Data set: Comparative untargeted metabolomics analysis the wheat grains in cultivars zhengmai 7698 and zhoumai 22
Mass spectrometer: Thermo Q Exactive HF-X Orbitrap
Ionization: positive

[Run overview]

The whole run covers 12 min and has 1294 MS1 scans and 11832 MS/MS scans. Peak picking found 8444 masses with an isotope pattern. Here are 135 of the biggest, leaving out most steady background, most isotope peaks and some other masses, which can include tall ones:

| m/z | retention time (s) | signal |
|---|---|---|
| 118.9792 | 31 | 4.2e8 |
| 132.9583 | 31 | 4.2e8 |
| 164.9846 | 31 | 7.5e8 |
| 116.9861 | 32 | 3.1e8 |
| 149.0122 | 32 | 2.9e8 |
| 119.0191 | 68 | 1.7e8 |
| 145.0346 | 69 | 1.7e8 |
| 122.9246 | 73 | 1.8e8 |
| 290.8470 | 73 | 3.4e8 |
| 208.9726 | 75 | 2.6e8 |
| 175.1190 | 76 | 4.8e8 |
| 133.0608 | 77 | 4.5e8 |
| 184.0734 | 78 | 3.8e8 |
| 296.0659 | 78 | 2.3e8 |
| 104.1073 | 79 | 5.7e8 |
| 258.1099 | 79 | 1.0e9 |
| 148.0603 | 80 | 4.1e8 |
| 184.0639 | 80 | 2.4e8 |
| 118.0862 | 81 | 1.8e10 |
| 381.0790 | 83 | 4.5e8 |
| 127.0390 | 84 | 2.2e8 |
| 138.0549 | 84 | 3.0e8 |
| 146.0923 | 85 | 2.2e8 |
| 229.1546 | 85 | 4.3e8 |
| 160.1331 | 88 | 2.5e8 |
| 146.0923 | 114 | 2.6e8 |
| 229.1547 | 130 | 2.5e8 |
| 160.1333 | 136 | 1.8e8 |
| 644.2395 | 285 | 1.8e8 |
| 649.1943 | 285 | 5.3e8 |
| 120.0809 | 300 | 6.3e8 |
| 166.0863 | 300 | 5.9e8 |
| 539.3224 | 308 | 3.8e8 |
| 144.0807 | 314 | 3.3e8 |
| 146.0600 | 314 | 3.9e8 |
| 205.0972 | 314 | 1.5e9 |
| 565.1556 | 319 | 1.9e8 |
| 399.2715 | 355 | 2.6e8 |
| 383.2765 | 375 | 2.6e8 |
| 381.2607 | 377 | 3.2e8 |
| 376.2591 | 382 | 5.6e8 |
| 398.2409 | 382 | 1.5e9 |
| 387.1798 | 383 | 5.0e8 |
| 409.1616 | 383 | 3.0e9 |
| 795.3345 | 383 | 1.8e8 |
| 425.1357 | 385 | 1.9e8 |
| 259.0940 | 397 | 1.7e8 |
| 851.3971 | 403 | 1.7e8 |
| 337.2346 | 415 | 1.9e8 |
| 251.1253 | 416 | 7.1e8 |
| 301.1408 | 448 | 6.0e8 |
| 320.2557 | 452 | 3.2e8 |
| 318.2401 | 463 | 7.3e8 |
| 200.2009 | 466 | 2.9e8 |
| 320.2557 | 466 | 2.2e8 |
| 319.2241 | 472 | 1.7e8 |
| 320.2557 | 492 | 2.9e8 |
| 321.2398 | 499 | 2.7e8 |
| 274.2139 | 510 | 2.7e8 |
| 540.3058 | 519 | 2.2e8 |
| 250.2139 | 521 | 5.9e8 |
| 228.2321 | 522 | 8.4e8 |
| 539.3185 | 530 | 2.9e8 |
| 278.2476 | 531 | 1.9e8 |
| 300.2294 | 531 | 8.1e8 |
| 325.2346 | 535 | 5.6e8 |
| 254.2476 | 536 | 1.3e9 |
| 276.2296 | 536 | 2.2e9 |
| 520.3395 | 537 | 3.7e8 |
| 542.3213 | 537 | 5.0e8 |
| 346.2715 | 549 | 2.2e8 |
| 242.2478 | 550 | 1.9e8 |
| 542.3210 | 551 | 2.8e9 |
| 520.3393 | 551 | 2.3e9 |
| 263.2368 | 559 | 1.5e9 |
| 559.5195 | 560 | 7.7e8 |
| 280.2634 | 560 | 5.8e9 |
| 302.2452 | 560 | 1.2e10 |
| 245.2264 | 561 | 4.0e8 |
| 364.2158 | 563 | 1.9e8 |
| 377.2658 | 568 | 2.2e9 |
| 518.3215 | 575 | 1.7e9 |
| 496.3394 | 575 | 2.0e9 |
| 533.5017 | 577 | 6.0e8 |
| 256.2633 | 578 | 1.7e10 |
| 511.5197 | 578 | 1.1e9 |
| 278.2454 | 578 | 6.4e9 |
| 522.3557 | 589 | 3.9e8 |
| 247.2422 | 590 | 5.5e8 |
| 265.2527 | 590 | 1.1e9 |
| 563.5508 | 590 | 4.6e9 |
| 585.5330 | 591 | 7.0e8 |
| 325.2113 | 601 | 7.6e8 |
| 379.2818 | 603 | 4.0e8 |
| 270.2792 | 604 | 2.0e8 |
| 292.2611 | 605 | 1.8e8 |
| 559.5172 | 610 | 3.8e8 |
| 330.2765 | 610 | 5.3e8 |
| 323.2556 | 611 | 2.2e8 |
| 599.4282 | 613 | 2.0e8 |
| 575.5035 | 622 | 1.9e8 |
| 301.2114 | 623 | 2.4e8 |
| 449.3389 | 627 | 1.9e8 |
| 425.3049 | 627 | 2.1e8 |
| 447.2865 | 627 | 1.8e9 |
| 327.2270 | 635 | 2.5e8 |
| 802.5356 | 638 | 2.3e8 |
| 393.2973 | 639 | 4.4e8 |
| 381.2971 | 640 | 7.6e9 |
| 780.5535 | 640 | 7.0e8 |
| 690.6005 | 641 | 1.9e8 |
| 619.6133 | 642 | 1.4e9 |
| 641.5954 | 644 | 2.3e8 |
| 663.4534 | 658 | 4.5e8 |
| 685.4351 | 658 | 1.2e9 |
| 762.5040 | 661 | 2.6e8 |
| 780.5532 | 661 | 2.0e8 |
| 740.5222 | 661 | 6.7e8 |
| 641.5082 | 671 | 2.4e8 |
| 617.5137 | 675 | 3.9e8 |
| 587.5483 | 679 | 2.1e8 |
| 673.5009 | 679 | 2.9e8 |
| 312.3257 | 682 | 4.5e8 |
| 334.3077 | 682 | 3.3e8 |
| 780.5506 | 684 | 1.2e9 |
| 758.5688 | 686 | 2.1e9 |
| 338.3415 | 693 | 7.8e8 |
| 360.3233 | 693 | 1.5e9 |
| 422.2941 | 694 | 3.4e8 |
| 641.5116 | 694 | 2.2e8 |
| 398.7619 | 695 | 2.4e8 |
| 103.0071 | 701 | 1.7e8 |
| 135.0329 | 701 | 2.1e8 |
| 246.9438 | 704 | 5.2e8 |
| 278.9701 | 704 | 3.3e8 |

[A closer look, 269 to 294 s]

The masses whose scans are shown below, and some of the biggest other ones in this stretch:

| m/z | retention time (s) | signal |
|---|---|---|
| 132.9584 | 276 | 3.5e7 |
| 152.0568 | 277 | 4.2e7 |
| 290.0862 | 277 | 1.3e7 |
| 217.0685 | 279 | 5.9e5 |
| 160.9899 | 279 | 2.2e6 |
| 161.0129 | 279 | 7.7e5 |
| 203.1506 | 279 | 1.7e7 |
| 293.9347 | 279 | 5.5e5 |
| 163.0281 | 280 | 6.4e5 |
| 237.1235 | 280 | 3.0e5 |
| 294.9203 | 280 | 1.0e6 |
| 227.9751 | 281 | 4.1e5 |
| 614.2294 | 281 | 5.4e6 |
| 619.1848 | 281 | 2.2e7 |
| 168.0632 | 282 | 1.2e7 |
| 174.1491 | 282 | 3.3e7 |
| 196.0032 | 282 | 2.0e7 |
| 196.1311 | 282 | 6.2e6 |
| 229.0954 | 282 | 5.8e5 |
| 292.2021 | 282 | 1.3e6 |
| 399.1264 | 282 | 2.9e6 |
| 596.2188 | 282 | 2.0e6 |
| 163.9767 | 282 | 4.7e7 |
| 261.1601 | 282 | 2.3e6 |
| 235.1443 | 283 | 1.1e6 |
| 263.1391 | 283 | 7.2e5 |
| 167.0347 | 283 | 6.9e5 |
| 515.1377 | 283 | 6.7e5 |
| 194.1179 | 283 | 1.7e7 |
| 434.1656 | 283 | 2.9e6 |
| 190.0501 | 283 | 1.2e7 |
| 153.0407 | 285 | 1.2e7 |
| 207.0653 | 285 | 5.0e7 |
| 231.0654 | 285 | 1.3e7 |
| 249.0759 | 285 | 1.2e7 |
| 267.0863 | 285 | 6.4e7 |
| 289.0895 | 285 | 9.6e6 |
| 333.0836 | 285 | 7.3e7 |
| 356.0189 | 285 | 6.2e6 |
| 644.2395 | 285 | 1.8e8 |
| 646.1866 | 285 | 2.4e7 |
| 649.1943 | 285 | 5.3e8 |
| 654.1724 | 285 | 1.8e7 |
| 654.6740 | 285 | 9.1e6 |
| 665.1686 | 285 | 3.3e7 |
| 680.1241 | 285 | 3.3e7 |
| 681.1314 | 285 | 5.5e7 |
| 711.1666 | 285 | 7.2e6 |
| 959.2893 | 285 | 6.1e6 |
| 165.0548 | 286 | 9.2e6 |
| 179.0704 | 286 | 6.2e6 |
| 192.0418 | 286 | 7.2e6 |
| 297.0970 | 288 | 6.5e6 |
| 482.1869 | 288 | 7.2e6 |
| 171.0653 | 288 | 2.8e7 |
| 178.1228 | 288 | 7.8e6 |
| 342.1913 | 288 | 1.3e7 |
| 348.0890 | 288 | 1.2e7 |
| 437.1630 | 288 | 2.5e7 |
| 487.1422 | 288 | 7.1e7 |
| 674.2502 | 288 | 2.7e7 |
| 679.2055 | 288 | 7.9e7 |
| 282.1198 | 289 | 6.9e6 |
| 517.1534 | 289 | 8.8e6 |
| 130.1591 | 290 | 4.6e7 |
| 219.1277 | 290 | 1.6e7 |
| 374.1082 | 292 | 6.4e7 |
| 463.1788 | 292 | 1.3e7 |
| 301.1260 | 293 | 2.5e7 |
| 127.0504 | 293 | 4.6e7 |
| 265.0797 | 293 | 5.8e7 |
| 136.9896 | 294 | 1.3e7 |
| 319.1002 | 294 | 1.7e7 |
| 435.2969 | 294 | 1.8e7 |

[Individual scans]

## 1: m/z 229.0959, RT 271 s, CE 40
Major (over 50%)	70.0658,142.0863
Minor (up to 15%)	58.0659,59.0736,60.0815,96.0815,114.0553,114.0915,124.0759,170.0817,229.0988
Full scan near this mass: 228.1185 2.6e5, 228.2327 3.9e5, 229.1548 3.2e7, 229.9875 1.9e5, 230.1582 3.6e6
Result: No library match. No confident formula. Low-mass fragments fit 170.0817 C8H12NO3+, 124.0759 C7H10NO+, 114.0553 C5H8NO2+, 70.0658 C4H8N+, 60.0815 C3H10N+, 58.0659 C3H8N+. Possible markers: 70.0658 (proline immonium). The spectrum may be mixed.

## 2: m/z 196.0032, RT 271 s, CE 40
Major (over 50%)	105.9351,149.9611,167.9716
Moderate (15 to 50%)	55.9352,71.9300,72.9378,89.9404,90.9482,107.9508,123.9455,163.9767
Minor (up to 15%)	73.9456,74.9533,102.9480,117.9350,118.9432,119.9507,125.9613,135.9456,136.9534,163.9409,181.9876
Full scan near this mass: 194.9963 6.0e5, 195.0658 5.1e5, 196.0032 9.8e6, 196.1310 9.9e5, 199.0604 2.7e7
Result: Likely inorganic or metal-containing ion.

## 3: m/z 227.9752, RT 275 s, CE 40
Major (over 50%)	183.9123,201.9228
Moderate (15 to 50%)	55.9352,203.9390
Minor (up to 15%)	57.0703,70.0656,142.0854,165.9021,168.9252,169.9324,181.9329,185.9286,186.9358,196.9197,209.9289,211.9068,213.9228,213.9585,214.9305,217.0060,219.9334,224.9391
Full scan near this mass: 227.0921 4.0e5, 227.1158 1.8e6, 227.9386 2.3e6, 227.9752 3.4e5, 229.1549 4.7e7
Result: Likely inorganic or metal-containing ion. The spectrum may be mixed.

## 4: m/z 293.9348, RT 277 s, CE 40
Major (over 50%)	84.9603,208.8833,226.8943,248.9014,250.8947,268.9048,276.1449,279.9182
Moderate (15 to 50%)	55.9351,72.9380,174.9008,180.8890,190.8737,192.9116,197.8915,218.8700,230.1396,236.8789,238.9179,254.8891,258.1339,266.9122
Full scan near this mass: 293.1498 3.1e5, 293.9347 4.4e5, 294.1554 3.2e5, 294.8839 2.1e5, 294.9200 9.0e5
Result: Likely inorganic or metal-containing ion. The spectrum may be mixed.

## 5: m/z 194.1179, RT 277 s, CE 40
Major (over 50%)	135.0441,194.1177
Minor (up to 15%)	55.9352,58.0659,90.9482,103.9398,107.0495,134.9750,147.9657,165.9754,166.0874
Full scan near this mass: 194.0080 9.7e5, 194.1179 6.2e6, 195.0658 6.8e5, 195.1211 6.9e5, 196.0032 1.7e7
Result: Best ion formula, uncertain: C11H16NO2+. This spectrum alone may not be enough to confirm it.
Fragment ions:
m/z 58.0659 C3H8N+
m/z 107.0495 C7H7O+
m/z 135.0441 C8H7O2+
m/z 194.1177 precursor

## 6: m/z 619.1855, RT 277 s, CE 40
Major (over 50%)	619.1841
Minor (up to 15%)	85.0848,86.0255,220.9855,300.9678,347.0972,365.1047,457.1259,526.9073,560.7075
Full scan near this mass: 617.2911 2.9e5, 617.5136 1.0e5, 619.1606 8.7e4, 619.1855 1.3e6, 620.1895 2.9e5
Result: The ion is C24H36NaO17+. A better scan would help confirm this.

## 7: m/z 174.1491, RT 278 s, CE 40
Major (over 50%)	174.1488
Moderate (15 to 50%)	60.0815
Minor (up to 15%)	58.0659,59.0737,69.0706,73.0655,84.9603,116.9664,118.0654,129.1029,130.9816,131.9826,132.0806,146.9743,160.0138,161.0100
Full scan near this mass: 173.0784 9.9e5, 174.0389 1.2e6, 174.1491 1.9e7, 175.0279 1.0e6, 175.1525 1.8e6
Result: The ion is C9H20NO2+. Class: Carboxylic acids and derivatives.
Fragment ions:
m/z 58.0659 C3H8N+
m/z 60.0815 C3H10N+
m/z 69.0706 C5H9+
m/z 73.0655 C4H9O+
m/z 174.1488 precursor

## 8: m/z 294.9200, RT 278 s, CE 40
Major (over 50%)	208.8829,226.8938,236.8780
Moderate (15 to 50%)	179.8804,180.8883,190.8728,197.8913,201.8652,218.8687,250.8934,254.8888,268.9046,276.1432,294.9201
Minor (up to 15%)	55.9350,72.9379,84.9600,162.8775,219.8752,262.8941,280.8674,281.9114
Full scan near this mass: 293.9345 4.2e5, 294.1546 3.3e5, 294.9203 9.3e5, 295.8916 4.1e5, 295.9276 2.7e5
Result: Likely inorganic or metal-containing ion.

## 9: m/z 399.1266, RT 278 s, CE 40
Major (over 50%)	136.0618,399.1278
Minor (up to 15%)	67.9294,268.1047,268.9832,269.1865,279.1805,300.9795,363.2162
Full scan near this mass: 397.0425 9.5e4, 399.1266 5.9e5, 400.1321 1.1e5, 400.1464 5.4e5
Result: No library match. No confident formula.

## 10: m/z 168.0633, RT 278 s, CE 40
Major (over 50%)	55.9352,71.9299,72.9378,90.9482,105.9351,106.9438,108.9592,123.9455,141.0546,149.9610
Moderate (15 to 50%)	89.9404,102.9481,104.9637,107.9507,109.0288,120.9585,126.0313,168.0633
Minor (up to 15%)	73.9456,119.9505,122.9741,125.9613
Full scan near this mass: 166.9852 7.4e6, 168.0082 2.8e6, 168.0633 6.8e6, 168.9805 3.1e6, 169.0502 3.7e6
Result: Likely inorganic or metal-containing ion. The spectrum may be mixed.

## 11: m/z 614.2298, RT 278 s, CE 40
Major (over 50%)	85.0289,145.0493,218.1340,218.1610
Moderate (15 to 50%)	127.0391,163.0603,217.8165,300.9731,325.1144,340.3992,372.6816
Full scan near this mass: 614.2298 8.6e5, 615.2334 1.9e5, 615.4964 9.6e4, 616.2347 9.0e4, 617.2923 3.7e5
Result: C24H40NO17+; most likely C24H36O17 as [M+NH4]+. No structure assigned.
Fragment ions:
m/z 85.0289 C4H5O2+
m/z 127.0391 C6H7O3+
m/z 145.0493 C6H9O4+
m/z 163.0603 C6H11O5+
m/z 325.1144 C12H21O10+
Structure candidates for C24H36O17 [M+NH4]+, most likely first:
OCC1OC(OC2C(CO)OC(OC3C(CO)OC(Oc4ccc(O)cc4)C(O)C3O)C(O)C2O)C(O)C(O)C1O 19%
OCC1OC(OCC2OC(OCC3OC(Oc4ccc(O)cc4)C(O)C(O)C3O)C(O)C(O)C2O)C(O)C(O)C1O 9%
O=C(Oc1ccccc1)C(O)C(O)C(O)C(O)COC1OC(COC2OC(CO)C(O)C(O)C2O)C(O)C(O)C1O 5%
not listed 67%

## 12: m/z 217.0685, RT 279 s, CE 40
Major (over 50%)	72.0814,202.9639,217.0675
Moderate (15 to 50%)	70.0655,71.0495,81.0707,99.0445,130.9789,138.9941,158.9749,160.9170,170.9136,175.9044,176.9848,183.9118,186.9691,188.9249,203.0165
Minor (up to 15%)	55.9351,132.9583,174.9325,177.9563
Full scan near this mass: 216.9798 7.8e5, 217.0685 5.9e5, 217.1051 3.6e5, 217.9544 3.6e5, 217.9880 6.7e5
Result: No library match. No confident formula. Low-mass fragments fit 71.0495 C4H7O+, 70.0655 C4H8N+. Possible markers: 70.0655 (proline immonium). The spectrum may be mixed.

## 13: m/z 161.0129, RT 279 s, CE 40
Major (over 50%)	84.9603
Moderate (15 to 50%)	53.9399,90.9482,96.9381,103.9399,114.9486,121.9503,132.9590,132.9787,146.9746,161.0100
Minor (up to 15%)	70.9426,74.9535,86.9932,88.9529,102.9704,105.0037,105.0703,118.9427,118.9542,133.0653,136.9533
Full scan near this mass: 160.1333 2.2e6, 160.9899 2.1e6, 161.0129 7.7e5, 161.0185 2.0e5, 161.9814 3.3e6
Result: Likely inorganic or metal-containing ion. The spectrum may be mixed.

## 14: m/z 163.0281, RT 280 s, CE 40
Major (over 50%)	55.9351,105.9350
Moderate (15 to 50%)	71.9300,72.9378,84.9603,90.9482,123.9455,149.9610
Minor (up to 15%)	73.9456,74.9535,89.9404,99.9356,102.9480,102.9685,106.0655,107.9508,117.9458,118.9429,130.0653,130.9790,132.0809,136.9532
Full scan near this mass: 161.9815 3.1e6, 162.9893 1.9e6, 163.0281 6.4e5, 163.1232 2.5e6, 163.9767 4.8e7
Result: Likely inorganic or metal-containing ion. The spectrum may be mixed.

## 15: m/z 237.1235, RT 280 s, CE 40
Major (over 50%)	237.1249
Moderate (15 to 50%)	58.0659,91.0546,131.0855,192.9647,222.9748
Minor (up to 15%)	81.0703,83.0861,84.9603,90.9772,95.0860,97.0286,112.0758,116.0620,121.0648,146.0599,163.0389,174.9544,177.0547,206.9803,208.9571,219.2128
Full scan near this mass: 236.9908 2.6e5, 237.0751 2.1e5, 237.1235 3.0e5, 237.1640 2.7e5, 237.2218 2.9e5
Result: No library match. No confident formula. Low-mass fragments fit 131.0855 C10H11+, 112.0758 C6H10NO+, 97.0286 C5H5O2+, 95.0860 C7H11+, 91.0546 C7H7+, 83.0861 C6H11+, 81.0703 C6H9+, 58.0659 C3H8N+. Possible markers: 91.0546 (benzyl or tropylium). The spectrum may be mixed.

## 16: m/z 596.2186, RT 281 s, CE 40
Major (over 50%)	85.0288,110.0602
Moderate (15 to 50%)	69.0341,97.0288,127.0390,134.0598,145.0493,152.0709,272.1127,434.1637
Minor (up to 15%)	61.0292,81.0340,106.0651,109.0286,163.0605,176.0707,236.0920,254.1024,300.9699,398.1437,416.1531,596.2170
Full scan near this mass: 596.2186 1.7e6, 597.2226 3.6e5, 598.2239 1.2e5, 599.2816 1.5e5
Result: The ion is C24H38NO16+.
Fragment ions:
m/z 61.0292 C2H5O2+
m/z 69.0341 C4H5O+
m/z 81.0340 C5H5O+
m/z 85.0288 C4H5O2+
m/z 97.0288 C5H5O2+
m/z 106.0651 C7H8N+
m/z 109.0286 C6H5O2+
m/z 110.0602 C6H8NO+
m/z 127.0390 C6H7O3+
m/z 134.0598 C8H8NO+
m/z 145.0493 C6H9O4+
m/z 152.0709 C8H10NO2+
m/z 163.0605 C6H11O5+
m/z 176.0707 C10H10NO2+
m/z 236.0920 C12H14NO4+
m/z 254.1024 C12H16NO5+
m/z 272.1127 C12H18NO6+
m/z 596.2170 precursor

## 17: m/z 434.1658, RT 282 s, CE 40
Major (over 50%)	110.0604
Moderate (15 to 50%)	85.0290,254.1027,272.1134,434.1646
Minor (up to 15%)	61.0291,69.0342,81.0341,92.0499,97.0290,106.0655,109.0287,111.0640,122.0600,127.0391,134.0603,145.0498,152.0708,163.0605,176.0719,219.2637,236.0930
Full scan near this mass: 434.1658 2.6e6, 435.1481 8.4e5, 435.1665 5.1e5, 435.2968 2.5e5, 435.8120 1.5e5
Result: The ion is C18H28NO11+.
Fragment ions:
m/z 61.0291 C2H5O2+
m/z 69.0342 C4H5O+
m/z 81.0341 C5H5O+
m/z 85.0290 C4H5O2+
m/z 97.0290 C5H5O2+
m/z 109.0287 C6H5O2+
m/z 110.0604 C6H8NO+
m/z 122.0600 C7H8NO+
m/z 127.0391 C6H7O3+
m/z 134.0603 C8H8NO+
m/z 145.0498 C6H9O4+
m/z 152.0708 C8H10NO2+
m/z 176.0719 C10H10NO2+
m/z 236.0930 C12H14NO4+
m/z 254.1027 C12H16NO5+
m/z 272.1134 C12H18NO6+
m/z 434.1646 precursor

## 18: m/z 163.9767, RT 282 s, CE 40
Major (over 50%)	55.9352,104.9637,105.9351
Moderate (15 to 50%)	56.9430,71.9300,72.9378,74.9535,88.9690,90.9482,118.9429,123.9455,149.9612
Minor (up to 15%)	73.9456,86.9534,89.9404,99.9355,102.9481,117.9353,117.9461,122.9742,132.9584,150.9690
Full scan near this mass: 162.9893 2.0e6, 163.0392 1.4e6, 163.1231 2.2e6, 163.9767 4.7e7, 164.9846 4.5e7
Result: Likely inorganic or metal-containing ion.

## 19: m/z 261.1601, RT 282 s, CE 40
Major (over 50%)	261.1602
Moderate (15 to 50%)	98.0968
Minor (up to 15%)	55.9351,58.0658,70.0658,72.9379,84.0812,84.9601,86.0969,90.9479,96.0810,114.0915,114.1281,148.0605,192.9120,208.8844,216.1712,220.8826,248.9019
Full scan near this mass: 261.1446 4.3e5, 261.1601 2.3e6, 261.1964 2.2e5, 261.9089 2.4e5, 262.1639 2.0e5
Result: Best ion formula, uncertain: C15H21N2O2+. A better scan would help confirm this.
Fragment ions:
m/z 84.0812 C5H10N+
m/z 86.0969 C5H12N+
m/z 98.0968 C6H12N+
m/z 114.0915 C6H12NO+
m/z 114.1281 C7H16N+
m/z 261.1602 precursor

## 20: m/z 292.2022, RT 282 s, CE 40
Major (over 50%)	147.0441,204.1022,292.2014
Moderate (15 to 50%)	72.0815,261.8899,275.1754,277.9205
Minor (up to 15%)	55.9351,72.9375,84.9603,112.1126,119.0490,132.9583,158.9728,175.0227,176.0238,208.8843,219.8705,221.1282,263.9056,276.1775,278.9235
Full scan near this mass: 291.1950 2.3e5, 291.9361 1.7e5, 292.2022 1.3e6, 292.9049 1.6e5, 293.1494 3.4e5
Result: [M+H]+ of C16H25N3O2; best candidate, uncertain: p-Coumaroyl spermidine, NCCCNCCCCNC(=O)C=Cc1ccc(O)cc1. Class: Benzene and substituted derivatives. A better scan would help confirm this.
Fragment ions:
m/z 72.0815 C4H10N+
m/z 112.1126 C7H14N+
m/z 119.0490 C8H7O+
m/z 147.0441 C9H7O2+
m/z 204.1022 C12H14NO2+
m/z 221.1282 C12H17N2O2+
m/z 275.1754 C16H23N2O2+
m/z 292.2014 precursor
Structure candidates for C16H25N3O2 [M+H]+, most likely first:
p-Coumaroyl spermidine, NCCCNCCCCNC(=O)C=Cc1ccc(O)cc1 62%
not listed 38%

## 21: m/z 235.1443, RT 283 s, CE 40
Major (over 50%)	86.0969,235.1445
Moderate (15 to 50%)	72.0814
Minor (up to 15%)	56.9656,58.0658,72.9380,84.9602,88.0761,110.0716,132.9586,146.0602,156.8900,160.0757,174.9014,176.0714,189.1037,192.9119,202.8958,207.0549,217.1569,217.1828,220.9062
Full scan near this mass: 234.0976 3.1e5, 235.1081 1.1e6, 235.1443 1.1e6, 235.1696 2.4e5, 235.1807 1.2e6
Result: Tentatively CC(O)CNCCc1c[nH]c2ccc(O)cc12 or a related isomer (C13H18N2O2, [M+H]+). A better scan would help confirm this. The spectrum may be mixed.
Fragment ions:
m/z 58.0658 C3H8N+
m/z 72.0814 C4H10N+
m/z 86.0969 C5H12N+
m/z 88.0761 C4H10NO+
m/z 146.0602 C9H8NO+
m/z 160.0757 C10H10NO+
m/z 235.1445 precursor
Structure candidates for C13H18N2O2 [M+H]+, most likely first:
CC(O)CNCCc1c[nH]c2ccc(O)cc12 9%
CC(CO)NCCc1c[nH]c2ccc(O)cc12 9%
not listed 82%

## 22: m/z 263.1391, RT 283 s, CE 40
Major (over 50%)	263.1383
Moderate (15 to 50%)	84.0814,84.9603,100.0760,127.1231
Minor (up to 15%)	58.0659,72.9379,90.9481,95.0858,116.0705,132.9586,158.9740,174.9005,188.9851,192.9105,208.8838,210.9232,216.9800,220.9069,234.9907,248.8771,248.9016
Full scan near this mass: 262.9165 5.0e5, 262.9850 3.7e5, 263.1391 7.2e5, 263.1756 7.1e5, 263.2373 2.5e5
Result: Best ion formula, uncertain: C14H19N2O3+. This spectrum alone may not be enough to confirm it. The spectrum may be mixed.

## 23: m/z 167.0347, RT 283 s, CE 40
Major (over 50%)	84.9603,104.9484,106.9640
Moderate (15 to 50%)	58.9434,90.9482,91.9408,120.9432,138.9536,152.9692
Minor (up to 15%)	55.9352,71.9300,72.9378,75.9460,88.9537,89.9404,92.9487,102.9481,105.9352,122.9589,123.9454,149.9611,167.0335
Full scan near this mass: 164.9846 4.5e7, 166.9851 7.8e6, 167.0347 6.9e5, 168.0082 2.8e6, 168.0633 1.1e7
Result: Likely inorganic or metal-containing ion. The spectrum may be mixed.

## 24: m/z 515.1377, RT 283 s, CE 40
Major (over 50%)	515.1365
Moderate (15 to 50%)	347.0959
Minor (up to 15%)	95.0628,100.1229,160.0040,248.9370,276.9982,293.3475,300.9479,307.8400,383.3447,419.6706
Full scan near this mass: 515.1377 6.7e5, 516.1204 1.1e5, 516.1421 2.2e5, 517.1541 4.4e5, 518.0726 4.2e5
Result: Best ion formula, uncertain: C20H28NaO14+.

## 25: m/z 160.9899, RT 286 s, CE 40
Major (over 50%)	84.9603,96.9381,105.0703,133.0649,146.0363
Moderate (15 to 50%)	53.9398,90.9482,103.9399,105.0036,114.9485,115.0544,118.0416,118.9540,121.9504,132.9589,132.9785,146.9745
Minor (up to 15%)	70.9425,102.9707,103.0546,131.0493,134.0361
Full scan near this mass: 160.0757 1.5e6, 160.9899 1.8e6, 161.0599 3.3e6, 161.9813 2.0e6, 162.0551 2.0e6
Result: Likely inorganic or metal-containing ion. The spectrum may be mixed.

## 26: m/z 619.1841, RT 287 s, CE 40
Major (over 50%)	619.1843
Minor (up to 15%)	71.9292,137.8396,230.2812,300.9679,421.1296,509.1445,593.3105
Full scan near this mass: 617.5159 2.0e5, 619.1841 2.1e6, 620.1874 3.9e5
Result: Comes out with scan 11, and the two masses fit one molecule, C24H36O17, as [M+NH4]+ there and [M+Na]+ here. The ion is then C24H36NaO17+.

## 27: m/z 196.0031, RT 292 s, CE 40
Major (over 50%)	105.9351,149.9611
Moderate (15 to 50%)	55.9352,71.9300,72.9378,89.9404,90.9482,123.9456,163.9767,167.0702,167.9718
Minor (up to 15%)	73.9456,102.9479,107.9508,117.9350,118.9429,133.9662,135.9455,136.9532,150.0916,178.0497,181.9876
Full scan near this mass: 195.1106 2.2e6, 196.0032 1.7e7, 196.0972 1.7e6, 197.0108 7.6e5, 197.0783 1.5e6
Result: Likely inorganic or metal-containing ion.

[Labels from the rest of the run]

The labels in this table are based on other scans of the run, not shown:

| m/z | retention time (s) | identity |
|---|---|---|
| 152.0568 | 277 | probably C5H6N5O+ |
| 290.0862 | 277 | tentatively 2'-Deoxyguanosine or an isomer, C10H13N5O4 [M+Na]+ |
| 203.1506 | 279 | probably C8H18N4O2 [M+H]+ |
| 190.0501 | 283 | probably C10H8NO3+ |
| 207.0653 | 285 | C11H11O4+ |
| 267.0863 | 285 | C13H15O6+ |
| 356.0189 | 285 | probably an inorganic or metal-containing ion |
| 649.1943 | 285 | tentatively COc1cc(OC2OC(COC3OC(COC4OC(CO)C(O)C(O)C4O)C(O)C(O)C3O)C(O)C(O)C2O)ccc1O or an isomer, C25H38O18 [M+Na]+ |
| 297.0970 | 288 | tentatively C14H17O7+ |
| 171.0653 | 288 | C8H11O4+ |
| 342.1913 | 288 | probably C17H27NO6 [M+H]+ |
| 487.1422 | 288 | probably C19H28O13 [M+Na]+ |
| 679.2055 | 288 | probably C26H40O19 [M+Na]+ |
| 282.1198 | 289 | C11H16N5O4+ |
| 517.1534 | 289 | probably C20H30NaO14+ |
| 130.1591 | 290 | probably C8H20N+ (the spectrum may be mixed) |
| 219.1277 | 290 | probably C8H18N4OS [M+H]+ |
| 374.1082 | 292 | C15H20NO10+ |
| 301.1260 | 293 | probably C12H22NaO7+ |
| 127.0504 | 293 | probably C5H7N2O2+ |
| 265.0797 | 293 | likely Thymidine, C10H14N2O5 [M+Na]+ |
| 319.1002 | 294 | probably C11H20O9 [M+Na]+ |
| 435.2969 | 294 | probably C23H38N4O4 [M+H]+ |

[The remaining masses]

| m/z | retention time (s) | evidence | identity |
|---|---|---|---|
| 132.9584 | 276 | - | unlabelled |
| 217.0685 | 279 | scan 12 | unlabelled |
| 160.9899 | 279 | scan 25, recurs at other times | probably an inorganic or metal-containing ion (perhaps background, or a peak's tail) |
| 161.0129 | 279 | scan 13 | probably an inorganic or metal-containing ion |
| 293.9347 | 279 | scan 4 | probably an inorganic or metal-containing ion |
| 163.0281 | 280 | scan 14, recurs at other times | probably an inorganic or metal-containing ion (perhaps background, or a peak's tail) |
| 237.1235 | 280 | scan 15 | unlabelled |
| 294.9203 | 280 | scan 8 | probably an inorganic or metal-containing ion |
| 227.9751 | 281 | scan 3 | probably an inorganic or metal-containing ion |
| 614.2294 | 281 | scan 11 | probably C24H36O17 [M+NH4]+ |
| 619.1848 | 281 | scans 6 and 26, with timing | probably [M+Na]+ of the molecule that gives 614.2294 (C24H36O17) |
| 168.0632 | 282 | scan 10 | probably an inorganic or metal-containing ion |
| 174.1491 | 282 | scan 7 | C9H20NO2+ |
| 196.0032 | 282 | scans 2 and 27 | probably an inorganic or metal-containing ion |
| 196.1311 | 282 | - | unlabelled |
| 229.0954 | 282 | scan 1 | unlabelled |
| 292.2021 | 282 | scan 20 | tentatively p-Coumaroyl spermidine, C16H25N3O2 [M+H]+ |
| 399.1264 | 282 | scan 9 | unlabelled |
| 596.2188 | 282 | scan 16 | C24H38NO16+ |
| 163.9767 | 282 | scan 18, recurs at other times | probably an inorganic or metal-containing ion (perhaps background, or a peak's tail) |
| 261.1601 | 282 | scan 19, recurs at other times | tentatively C15H21N2O2+ (perhaps background, or a peak's tail) |
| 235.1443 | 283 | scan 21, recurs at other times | tentatively CC(O)CNCCc1c[nH]c2ccc(O)cc12 or an isomer, C13H18N2O2 [M+H]+ (the spectrum may be mixed) (perhaps background, or a peak's tail) |
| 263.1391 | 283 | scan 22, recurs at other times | tentatively C14H19N2O3+ (the spectrum may be mixed) (perhaps background, or a peak's tail) |
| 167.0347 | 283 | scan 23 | probably an inorganic or metal-containing ion |
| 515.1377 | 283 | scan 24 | tentatively C20H28NaO14+ |
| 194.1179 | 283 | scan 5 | tentatively C11H16NO2+ |
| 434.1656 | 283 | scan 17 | C18H28NO11+ |
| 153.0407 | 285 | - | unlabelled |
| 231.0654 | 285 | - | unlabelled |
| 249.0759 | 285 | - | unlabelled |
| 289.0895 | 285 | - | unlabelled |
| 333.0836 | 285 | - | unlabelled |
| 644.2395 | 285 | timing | probably [M+NH4]+ of the molecule that gives 649.1943 (C25H38O18) |
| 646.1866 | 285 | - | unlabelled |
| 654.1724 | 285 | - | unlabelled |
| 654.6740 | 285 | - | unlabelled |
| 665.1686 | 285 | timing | probably [M+K]+ of the molecule that gives 649.1943 (C25H38O18) |
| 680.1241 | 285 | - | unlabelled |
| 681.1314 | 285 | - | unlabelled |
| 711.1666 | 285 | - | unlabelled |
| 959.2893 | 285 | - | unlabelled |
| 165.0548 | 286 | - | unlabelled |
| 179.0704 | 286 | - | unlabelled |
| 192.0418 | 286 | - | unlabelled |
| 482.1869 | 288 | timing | probably [M+NH4]+ of the molecule that gives 487.1422 (C19H28O13) |
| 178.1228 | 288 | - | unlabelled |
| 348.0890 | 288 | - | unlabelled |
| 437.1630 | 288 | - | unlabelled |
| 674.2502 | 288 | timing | probably [M+NH4]+ of the molecule that gives 679.2055 (C26H40O19) |
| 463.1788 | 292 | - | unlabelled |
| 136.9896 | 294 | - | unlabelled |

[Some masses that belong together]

- At 281 s, 2 masses probably come from one molecule, C24H36O17: 614.2294 [M+NH4]+ and 619.1848 [M+Na]+.
- At 285 s, 3 masses probably come from one molecule, tentatively COc1cc(OC2OC(COC3OC(COC4OC(CO)C(O)C(O)C4O)C(O)C(O)C3O)C(O)C(O)C2O)ccc1O or an isomer (C25H38O18): 649.1943 [M+Na]+, 644.2395 [M+NH4]+ and 665.1686 [M+K]+.
- At 288 s, 2 masses probably come from one molecule, C26H40O19: 679.2055 [M+Na]+ and 674.2502 [M+NH4]+.
- At 288 s, 2 masses probably come from one molecule, C19H28O13: 487.1422 [M+Na]+ and 482.1869 [M+NH4]+.